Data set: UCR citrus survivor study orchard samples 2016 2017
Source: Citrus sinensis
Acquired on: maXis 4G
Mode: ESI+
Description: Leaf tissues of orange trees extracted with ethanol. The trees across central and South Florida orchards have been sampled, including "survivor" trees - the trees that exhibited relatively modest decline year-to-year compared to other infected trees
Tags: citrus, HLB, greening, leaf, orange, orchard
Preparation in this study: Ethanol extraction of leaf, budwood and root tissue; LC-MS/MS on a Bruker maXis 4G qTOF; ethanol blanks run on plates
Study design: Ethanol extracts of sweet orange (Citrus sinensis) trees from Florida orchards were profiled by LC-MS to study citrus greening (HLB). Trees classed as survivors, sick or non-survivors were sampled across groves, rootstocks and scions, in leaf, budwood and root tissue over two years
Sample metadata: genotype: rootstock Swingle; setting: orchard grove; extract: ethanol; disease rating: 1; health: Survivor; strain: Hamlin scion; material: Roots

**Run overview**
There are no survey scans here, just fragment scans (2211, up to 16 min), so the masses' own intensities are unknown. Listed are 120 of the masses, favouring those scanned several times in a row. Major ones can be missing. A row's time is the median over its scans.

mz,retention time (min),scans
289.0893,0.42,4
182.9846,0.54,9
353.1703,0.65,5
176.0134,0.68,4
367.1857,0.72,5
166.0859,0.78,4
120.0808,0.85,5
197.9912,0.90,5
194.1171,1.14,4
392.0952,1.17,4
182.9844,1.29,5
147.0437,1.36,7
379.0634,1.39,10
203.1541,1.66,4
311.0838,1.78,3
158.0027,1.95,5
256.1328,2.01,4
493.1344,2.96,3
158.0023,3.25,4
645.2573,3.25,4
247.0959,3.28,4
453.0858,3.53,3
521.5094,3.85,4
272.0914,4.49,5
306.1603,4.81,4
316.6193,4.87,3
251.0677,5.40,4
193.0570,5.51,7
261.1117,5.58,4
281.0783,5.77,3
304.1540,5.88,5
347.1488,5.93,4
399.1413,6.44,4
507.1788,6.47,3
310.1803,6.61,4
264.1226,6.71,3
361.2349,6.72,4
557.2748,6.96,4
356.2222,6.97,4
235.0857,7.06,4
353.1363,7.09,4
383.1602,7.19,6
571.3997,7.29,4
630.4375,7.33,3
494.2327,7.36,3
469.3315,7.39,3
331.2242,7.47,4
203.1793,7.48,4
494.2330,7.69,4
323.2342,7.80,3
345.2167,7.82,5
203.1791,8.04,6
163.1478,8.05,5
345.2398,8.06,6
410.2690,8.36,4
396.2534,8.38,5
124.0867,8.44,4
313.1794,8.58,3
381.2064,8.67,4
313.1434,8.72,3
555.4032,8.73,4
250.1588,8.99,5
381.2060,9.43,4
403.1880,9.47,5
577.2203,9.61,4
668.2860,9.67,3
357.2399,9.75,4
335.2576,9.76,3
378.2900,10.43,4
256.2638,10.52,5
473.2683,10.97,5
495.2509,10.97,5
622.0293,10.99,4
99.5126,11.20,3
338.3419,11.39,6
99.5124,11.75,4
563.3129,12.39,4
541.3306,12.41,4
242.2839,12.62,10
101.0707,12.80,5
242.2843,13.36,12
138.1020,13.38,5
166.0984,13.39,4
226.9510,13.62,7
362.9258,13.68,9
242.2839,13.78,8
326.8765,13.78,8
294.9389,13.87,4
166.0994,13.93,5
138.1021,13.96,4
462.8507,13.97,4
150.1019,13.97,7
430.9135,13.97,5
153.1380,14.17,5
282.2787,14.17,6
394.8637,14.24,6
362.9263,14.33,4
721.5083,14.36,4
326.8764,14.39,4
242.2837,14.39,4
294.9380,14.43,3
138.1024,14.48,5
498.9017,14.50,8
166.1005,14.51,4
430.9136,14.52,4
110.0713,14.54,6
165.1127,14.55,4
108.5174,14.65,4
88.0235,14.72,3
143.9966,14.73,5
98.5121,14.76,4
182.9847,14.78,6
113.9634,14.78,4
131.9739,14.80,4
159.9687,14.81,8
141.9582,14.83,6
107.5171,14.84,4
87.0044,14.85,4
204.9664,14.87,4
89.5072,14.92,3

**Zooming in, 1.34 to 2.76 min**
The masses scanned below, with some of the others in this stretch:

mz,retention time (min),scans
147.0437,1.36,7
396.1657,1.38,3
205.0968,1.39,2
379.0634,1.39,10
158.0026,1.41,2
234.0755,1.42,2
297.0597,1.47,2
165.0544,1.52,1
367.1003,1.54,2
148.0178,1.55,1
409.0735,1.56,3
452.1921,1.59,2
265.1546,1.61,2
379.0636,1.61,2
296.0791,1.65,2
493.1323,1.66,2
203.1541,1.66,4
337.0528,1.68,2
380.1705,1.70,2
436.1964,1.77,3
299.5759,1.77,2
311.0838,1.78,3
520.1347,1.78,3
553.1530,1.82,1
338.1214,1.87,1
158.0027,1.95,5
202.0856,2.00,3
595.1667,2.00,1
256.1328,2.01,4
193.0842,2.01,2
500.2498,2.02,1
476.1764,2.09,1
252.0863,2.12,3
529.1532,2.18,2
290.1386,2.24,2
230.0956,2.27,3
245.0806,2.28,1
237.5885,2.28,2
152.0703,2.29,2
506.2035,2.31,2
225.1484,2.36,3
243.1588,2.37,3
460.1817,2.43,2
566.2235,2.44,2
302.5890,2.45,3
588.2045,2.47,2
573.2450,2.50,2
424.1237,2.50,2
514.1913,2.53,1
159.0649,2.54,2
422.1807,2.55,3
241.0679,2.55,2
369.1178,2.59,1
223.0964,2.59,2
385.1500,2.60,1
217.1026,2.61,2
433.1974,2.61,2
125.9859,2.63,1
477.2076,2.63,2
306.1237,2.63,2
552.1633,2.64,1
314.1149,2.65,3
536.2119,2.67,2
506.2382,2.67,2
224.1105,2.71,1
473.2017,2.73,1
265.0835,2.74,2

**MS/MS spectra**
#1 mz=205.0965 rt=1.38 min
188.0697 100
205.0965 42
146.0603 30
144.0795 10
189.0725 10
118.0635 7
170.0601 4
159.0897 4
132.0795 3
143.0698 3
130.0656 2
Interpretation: Putatively Tryptophan (C11H12N2O2, [M+H]+): NC(Cc1c[nH]c2ccccc12)C(=O)O The isomer O=C(O)CNCc1c[nH]c2ccccc12 fits about as well. Class: Organoheterocyclic compounds / Indoles and derivatives.
Assigned peaks: 118.0635 C8H8N+ loss of C3H5NO2 | 130.0656 C9H8N+ loss of C2H5NO2 | 132.0795 C9H10N+ loss of C2H3NO2 | 144.0795 C10H10N+ loss of CH3NO2 | 146.0603 C9H8NO+ loss of C2H5NO | 170.0601 C11H8NO+ loss of H2O + NH3 | 188.0697 C11H10NO2+ loss of NH3 | 205.0965 C11H13N2O2+ (precursor)

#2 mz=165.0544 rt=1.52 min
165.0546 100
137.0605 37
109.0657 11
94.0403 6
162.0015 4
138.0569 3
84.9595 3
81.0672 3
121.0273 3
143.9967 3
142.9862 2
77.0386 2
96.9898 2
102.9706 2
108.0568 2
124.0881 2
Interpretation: Composition C9H9O3+; not identified further. This scan alone may not settle the call.
Assigned peaks: 77.0386 C6H5+ loss of C3H4O3 | 109.0657 C7H9O+ loss of C2O2 | 121.0273 C7H5O2+ loss of C2H4O | 137.0605 C8H9O2+ loss of CO | 165.0546 C9H9O3+ (precursor)

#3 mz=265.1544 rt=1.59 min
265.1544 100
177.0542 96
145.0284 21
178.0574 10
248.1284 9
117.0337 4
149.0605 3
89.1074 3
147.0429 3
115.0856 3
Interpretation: [M+H]+ of Feruloylputrescine (C14H20N2O3); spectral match. O(C)c1cc(C=CC(=O)NCCCCN)ccc1O. Class: Phenylpropanoids and polyketides / Cinnamic acids and derivatives.
Assigned peaks: 89.1074 C4H13N2+ (piece *NCCCCN) | 115.0856 C5H11N2O+ (piece *C(=O)NCCCCN) | 117.0337 C8H5O+ | 145.0284 C9H5O2+ | 147.0429 C9H7O2+ coumaroyl acylium | 149.0605 C9H9O2+ (piece *C=Cc1ccc(O)c(OC)c1) | 177.0542 C10H9O3+ feruloyl acylium | 248.1284 C14H18NO3+ loss of NH3 | 265.1544 C14H21N2O3+ (precursor)

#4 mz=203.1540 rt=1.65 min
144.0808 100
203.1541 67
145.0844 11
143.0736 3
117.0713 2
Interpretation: Composition C13H19N2+; not identified further. Class: Indoles and derivatives.
Assigned peaks: 144.0808 C10H10N+ loss of C3H9N | 203.1541 C13H19N2+ (precursor)

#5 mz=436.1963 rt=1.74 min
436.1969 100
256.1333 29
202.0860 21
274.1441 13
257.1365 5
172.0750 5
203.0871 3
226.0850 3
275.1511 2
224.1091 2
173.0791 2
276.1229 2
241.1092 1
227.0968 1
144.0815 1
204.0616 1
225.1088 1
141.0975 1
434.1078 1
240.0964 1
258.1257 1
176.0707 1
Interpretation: C22H30NO8+; most likely C22H29NO8 as [M+H]+. No structure assigned. Class: Quinolines and derivatives.
Assigned peaks: 172.0750 C11H10NO+ | 202.0860 C12H12NO2+ | 226.0850 C14H12NO2+ | 256.1333 C16H18NO2+ | 274.1441 C16H20NO3+ | 276.1229 C15H18NO4+ | 436.1969 C22H30NO8+ (precursor)

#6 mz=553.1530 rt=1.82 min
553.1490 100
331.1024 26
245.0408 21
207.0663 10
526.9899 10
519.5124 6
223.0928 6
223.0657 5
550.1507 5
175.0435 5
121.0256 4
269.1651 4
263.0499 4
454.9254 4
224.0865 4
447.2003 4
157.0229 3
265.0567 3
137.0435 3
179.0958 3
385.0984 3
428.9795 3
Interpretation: Composition C23H30NaO14+; not identified further.
Assigned peaks: 121.0256 C5H6NaO2+ | 137.0435 C4H9O5+ | 207.0663 C11H11O4+ | 223.0928 C10H16NaO4+ | 245.0408 C11H10NaO5+ | 265.0567 C9H13O9+ | 331.1024 C14H19O9+ | 385.0984 C13H21O13+ | 553.1490 C23H30NaO14+ (precursor)

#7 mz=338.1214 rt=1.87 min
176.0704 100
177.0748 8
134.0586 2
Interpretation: C16H20NO7+; most likely C16H19NO7 as [M+H]+. No structure assigned.
Ranked candidates for C16H19NO7 [M+H]+: Cn1c(=O)cc(OC2OC(CO)C(O)C(O)C2O)c2ccccc21 (in silico) 14% | none of these 86%
Assigned peaks: 176.0704 C10H10NO2+

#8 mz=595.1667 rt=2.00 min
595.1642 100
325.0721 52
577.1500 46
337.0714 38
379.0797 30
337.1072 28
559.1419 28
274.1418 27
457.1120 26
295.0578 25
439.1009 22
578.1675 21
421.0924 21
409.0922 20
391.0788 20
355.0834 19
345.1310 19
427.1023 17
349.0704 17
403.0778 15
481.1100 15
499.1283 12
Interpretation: Formula C27H30O15, ion [M+H]+. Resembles Vicenin 2 (O=c1cc(-c2ccc(O)cc2)oc2c(C3OC(CO)C(O)C(O)C3O)c(O)c(C3OC(CO)C(O)C(O)C3O)c(O)c12) but not peak for peak; possibly an isomer. Belongs to Phenylpropanoids and polyketides > Flavonoids.
Assigned peaks: 295.0578 C17H11O5+ | 325.0721 C18H13O6+ | 337.0714 C19H13O6+ | 427.1023 C22H19O9+ | 457.1120 C23H21O10+ | 481.1100 C25H21O10+ | 559.1419 C27H27O13+ loss of 2 H2O | 577.1500 C27H29O14+ loss of H2O | 595.1642 C27H31O15+ (precursor)

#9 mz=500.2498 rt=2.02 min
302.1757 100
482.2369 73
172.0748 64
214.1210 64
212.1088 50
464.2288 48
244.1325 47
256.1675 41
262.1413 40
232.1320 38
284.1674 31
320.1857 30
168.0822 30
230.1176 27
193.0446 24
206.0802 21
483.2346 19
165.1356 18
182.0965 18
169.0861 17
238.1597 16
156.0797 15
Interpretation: C24H38NO10+; most likely C24H37NO10 as [M+H]+. No structure assigned.
Assigned peaks: 156.0797 C11H10N+ | 169.0861 C9H13O3+ | 172.0748 C11H10NO+ | 182.0965 C13H12N+ | 206.0802 C11H12NO3+ | 214.1210 C14H16NO+ | 230.1176 C14H16NO2+ | 232.1320 C14H18NO2+ | 238.1597 C17H20N+ | 244.1325 C15H18NO2+ | 256.1675 C17H22NO+ | 262.1413 C15H20NO3+ | 284.1674 C11H26NO7+ | 302.1757 C18H24NO3+ | 320.1857 C18H26NO4+ | 464.2288 C24H34NO8+ loss of 2 H2O | 482.2369 C24H36NO9+ loss of H2O

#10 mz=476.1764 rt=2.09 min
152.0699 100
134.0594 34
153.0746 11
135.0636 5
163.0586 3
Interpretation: Composition C20H30NO12+; not identified further. Class: Benzene and substituted derivatives.
Assigned peaks: 134.0594 C8H8NO+ | 152.0699 C8H10NO2+

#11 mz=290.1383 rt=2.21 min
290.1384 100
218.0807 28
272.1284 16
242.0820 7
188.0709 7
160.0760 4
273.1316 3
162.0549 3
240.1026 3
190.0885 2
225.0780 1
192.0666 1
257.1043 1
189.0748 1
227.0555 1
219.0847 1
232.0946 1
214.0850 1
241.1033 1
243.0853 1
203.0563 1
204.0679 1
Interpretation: C16H20NO4+; most likely C16H19NO4 as [M+H]+. No structure assigned. Class: Quinolines and derivatives.
Ranked candidates for C16H19NO4 [M+H]+: Balfourodine, COc1cccc2c(=O)c3c(n(C)c12)OC(C(C)(C)O)C3 12% | COc1cccc2c3c(c(=O)n(C)c12)CC(C(C)(C)O)O3 12% | COc1c2c(nc3c(OC)cccc13)OC(C)(C)C(O)C2 7% | COc1c2c(nc3c(OC)cccc13)OC(C(C)(C)O)C2 4% | none of these 65%
Assigned peaks: 160.0760 C10H10NO+ | 162.0549 C9H8NO2+ | 188.0709 C11H10NO2+ | 192.0666 C10H10NO3+ loss of C6H10O | 218.0807 C12H12NO3+ loss of C4H8O | 240.1026 C15H14NO2+ | 242.0820 C14H12NO3+ | 272.1284 C16H18NO3+ loss of H2O | 290.1384 C16H20NO4+ (precursor)

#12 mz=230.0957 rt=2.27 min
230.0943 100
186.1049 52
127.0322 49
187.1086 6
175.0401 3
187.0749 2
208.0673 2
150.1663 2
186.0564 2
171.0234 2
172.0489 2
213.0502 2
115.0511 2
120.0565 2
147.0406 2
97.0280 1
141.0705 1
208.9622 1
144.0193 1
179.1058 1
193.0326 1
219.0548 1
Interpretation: Composition C9H16N3O2S+; not identified further. Class: Carboxylic acids and derivatives.
Assigned peaks: 127.0322 C5H7N2S+ | 186.1049 C8H16N3S+ loss of CO2 | 230.0943 C9H16N3O2S+ (precursor)

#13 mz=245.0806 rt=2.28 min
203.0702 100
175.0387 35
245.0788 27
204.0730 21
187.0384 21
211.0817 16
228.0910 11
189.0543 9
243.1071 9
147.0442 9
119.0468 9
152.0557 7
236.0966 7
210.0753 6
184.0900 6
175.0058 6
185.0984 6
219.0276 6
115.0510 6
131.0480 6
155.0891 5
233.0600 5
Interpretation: Composition C14H13O4+; not identified further. Class: Coumarins and derivatives.
Assigned peaks: 131.0480 C9H7O+ | 147.0442 C9H7O2+ loss of C5H6O2 | 175.0387 C10H7O3+ loss of C4H6O | 187.0384 C11H7O3+ loss of C3H6O | 189.0543 C11H9O3+ loss of C3H4O | 203.0702 C12H11O3+ loss of C2H2O | 245.0788 C14H13O4+ (precursor)

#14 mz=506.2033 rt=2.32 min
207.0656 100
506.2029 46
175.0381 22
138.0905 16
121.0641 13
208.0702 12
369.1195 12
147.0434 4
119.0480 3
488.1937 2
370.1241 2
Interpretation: C25H32NO10+; most likely C25H31NO10 as [M+H]+. No structure assigned.
Ranked candidates for C25H31NO10 [M+H]+: COc1cc(C=CC(=O)OCC2OC(Oc3ccc(CCN)cc3)C(O)C(O)C2O)cc(OC)c1O (in silico) 19% | none of these 81%
Assigned peaks: 121.0641 C8H9O+ | 138.0905 C8H12NO+ | 147.0434 C9H7O2+ | 175.0381 C10H7O3+ | 207.0656 C11H11O4+ | 506.2029 C25H32NO10+ (precursor)

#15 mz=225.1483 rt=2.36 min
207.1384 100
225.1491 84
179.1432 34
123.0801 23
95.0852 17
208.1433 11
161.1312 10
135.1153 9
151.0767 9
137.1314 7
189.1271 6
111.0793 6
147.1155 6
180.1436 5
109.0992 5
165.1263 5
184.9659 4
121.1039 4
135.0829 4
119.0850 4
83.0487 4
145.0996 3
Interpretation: Composition C13H21O3+; not identified further.
Assigned peaks: 95.0852 C7H11+ | 111.0793 C7H11O+ | 123.0801 C8H11O+ | 135.1153 C10H15+ loss of C3H6O3 | 137.1314 C10H17+ loss of C3H4O3 | 147.1155 C11H15+ loss of C2H6O3 | 161.1312 C12H17+ loss of CH2O2 + H2O | 165.1263 C11H17O+ loss of C2H4O2 | 179.1432 C12H19O+ loss of CH2O2 | 189.1271 C13H17O+ loss of 2 H2O | 207.1384 C13H19O2+ loss of H2O | 225.1491 C13H21O3+ (precursor)

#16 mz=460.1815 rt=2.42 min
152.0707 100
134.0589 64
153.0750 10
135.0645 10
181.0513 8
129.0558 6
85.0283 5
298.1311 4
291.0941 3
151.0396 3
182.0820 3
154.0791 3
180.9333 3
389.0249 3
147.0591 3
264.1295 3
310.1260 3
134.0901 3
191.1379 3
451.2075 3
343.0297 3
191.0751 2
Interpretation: C20H30NO11+; most likely C20H29NO11 as [M+H]+. No structure assigned.
Assigned peaks: 85.0283 C4H5O2+ | 129.0558 C6H9O3+ | 134.0589 C8H8NO+ | 152.0707 C8H10NO2+

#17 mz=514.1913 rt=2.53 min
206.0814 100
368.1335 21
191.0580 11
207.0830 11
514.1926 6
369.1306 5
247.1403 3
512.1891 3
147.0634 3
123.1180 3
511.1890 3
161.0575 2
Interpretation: C23H32NO12+; most likely C23H31NO12 as [M+H]+. No structure assigned. Class: Quinolines and derivatives.
Ranked candidates for C23H31NO12 [M+H]+: COc1cc(=O)n(C)c2c(OC3OC(COC4OC(C)C(O)C(O)C4O)C(O)C(O)C3O)cccc12 (in silico) 14% | none of these 86%
Assigned peaks: 206.0814 C11H12NO3+ | 368.1335 C17H22NO8+ | 369.1306 C21H21O6+ | 514.1926 C23H32NO12+ (precursor)

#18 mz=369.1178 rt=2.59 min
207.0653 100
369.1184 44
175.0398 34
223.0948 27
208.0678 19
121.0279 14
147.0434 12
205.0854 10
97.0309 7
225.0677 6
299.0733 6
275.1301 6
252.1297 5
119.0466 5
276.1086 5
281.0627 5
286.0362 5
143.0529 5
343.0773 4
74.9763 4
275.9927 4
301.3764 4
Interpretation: C17H21O9+; most likely C17H20O9 as [M+H]+. No structure assigned.
Assigned peaks: 121.0279 C7H5O2+ | 147.0434 C9H7O2+ | 175.0398 C10H7O3+ | 205.0854 C12H13O3+ | 207.0653 C11H11O4+ | 223.0948 C12H15O4+ | 281.0627 C13H13O7+ loss of C4H8O2 | 299.0733 C13H15O8+ loss of C4H6O | 369.1184 C17H21O9+ (precursor)

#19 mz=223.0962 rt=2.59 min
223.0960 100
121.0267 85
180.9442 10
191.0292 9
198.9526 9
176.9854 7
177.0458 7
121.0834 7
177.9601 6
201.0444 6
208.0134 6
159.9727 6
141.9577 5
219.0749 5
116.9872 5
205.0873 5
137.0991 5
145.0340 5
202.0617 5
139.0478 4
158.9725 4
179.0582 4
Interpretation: Tentative composition C12H15O4+.
Assigned peaks: 121.0267 C7H5O2+ | 223.0960 C12H15O4+ (precursor)

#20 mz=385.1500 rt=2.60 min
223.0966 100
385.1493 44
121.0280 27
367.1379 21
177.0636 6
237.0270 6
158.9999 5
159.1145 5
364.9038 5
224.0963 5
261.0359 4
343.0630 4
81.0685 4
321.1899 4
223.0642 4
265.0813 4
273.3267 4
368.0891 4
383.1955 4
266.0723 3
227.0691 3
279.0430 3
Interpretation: Tentative composition C18H25O9+. This scan alone may not settle the call.
Assigned peaks: 121.0280 C7H5O2+ | 223.0966 C12H15O4+ | 367.1379 C18H23O8+ loss of H2O | 385.1493 C18H25O9+ (precursor)

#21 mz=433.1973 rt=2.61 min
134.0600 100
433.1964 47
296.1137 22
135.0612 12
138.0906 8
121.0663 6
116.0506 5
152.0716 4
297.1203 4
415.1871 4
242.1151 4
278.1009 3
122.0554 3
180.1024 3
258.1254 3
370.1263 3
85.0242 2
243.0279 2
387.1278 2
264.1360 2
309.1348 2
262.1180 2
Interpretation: C22H29N2O7+; most likely C22H28N2O7 as [M+H]+. No structure assigned. Class: Benzene and substituted derivatives.
Ranked candidates for C22H28N2O7 [M+H]+: CNc1ccccc1C(=O)OCC1OC(Oc2ccc(CCN)cc2)C(O)C(O)C1O (in silico) 19% | none of these 81%
Assigned peaks: 116.0506 C8H6N+ | 134.0600 C8H8NO+ | 138.0906 C8H12NO+ | 152.0716 C8H10NO2+ | 296.1137 C14H18NO6+ | 433.1964 C22H29N2O7+ (precursor)

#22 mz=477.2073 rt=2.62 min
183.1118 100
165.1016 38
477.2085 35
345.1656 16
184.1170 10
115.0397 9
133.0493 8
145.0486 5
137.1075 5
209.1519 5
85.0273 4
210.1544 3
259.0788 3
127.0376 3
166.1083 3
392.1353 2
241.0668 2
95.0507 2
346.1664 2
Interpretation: Mass differences fit C5H8O4 to 345.1656. Small ions: 137.1075 C8H13N2+. No formula scored well. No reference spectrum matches.

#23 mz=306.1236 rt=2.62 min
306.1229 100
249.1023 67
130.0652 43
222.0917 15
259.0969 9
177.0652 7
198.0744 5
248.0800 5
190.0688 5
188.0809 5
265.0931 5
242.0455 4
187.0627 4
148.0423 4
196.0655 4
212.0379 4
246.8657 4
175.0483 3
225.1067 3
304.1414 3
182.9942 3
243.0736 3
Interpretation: C18H16N3O2+; most likely C18H15N3O2 as [M+H]+. No structure assigned. This scan alone may not settle the call.
Assigned peaks: 130.0652 C9H8N+ | 175.0483 C9H7N2O2+ | 177.0652 C9H9N2O2+ | 188.0809 C10H10N3O+ | 222.0917 C15H12NO+ loss of C3H4N2O | 248.0800 C15H10N3O+ loss of C3H6O | 249.1023 C16H13N2O+ loss of C2H3NO | 306.1229 C18H16N3O2+ (precursor)

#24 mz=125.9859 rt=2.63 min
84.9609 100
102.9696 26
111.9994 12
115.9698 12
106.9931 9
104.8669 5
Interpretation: Reads as calcium adduct ion (CaC3H4NO2+).

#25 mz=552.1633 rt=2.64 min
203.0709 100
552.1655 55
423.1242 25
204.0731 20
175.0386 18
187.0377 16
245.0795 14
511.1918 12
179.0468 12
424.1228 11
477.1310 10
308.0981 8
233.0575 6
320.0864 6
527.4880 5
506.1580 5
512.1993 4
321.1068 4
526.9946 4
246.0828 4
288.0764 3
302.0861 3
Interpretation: C24H30N3O10S+; most likely C24H29N3O10S as [M+H]+. No structure assigned. Class: Carboxylic acids and derivatives.
Ranked candidates for C24H29N3O10S [M+H]+: CC1(C)Oc2ccc3ccc(=O)oc3c2C(SCC(NC(=O)CCC(N)C(=O)O)C(=O)NCC(=O)O)C1O (in silico) 16% | none of these 84%
Assigned peaks: 175.0386 C10H7O3+ | 179.0468 C5H11N2O3S+ | 203.0709 C12H11O3+ | 308.0981 C11H18NO9+ | 320.0864 C14H14N3O6+ | 477.1310 C22H25N2O8S+ loss of C2H5NO2 | 506.1580 C23H28N3O8S+ loss of CH2O2 | 552.1655 C24H30N3O10S+ (precursor)

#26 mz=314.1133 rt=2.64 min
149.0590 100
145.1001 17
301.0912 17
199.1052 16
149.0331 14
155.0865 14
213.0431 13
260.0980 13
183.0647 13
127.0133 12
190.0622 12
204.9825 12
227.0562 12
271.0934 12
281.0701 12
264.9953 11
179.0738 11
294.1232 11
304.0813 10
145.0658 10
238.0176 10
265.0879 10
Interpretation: Tentative composition C16H16N3O4+.
Ranked candidates for C16H15N3O4 [M+H]+: 4-ethoxy-N-[(E)-(2-nitrophenyl)methylideneamino]benzamide, CCOc1ccc(C(=O)NN=Cc2ccccc2[N+](=O)[O-])cc1 11% | none of these 89%
Assigned peaks: 127.0133 C4H3N2O3+ | 145.0658 C10H9O+ | 145.1001 C11H13+ | 149.0331 C7H5N2O2+ | 149.0590 C9H9O2+ | 155.0865 C12H11+ | 183.0647 C9H11O4+

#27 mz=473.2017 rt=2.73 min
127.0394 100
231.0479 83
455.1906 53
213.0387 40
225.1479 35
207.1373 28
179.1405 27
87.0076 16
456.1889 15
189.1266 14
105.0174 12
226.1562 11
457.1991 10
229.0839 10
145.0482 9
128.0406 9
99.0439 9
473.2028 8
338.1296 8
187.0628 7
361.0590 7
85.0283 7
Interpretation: Composition C22H33O11+; not identified further.
Assigned peaks: 85.0283 C4H5O2+ | 87.0076 C3H3O3+ | 99.0439 C5H7O2+ | 105.0174 C3H5O4+ | 127.0394 C6H7O3+ | 145.0482 C6H9O4+ | 189.1266 C13H17O+ | 207.1373 C13H19O2+ | 213.0387 C9H9O6+ | 225.1479 C13H21O3+ | 229.0839 C14H13O3+ | 231.0479 C9H11O7+ | 455.1906 C22H31O10+ loss of H2O | 473.2028 C22H33O11+ (precursor)

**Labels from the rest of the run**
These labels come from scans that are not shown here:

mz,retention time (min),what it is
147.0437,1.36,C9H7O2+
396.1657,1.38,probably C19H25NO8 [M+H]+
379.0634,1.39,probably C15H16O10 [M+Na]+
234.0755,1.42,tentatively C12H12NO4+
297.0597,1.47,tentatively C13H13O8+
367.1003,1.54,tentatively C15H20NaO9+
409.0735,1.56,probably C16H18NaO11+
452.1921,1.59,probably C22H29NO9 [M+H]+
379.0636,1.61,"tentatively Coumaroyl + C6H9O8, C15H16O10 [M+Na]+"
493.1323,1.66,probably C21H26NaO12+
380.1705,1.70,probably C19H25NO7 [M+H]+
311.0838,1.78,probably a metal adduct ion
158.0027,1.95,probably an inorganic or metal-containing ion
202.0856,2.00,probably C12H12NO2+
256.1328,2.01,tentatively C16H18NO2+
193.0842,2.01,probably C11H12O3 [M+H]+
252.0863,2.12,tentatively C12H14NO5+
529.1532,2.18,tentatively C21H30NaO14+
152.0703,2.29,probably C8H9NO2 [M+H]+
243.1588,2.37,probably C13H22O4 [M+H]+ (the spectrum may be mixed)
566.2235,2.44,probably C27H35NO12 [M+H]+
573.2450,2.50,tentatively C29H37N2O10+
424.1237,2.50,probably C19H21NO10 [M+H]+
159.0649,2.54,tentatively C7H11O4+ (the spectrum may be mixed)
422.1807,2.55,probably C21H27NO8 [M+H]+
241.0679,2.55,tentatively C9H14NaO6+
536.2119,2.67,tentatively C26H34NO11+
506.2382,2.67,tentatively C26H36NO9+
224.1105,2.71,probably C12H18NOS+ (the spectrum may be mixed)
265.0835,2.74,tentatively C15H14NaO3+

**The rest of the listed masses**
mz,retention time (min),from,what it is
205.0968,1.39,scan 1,"putatively Tryptophan or an isomer, C11H12N2O2 [M+H]+"
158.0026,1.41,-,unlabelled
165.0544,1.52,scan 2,probably C9H9O3+
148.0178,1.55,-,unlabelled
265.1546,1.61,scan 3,"putatively Feruloylputrescine, C14H20N2O3 [M+H]+"
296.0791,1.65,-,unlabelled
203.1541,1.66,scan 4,C13H19N2+
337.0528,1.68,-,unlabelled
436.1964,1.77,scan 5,probably C22H29NO8 [M+H]+
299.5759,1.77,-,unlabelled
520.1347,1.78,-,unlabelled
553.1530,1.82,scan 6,C23H30NaO14+
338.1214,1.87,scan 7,probably C16H19NO7 [M+H]+
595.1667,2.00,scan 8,"tentatively Vicenin 2 or an isomer, C27H30O15 [M+H]+"
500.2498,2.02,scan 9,probably C24H37NO10 [M+H]+
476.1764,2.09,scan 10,C20H30NO12+
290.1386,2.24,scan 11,probably C16H19NO4 [M+H]+
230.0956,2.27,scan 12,C9H16N3O2S+
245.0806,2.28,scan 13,C14H13O4+
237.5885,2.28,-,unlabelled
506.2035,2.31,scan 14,probably C25H31NO10 [M+H]+
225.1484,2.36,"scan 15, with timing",probably [M+H-H2O]+ of the molecule that gives 243.1588 (C13H22O4)
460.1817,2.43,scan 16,probably C20H29NO11 [M+H]+
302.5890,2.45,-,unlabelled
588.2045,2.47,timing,probably [M+Na]+ of the molecule that gives 566.2235 (C27H35NO12)
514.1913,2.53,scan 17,probably C23H31NO12 [M+H]+
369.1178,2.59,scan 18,probably C17H20O9 [M+H]+
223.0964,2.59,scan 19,tentatively C12H15O4+
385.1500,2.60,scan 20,tentatively C18H25O9+
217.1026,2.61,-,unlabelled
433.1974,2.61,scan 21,probably C22H28N2O7 [M+H]+
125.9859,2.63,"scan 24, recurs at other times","probably a calcium adduct ion (perhaps background, or a peak's tail)"
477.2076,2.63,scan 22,unlabelled
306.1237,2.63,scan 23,probably C18H15N3O2 [M+H]+
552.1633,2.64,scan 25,probably C24H29N3O10S [M+H]+
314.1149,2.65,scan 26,tentatively C16H16N3O4+
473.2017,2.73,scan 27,C22H33O11+

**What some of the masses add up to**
- At 2.37 min, 2 masses probably come from one molecule, C13H22O4: 243.1588 [M+H]+ and 225.1484 [M+H-H2O]+.
- At 2.44 min, 2 masses probably come from one molecule, C27H35NO12: 566.2235 [M+H]+ and 588.2045 [M+Na]+.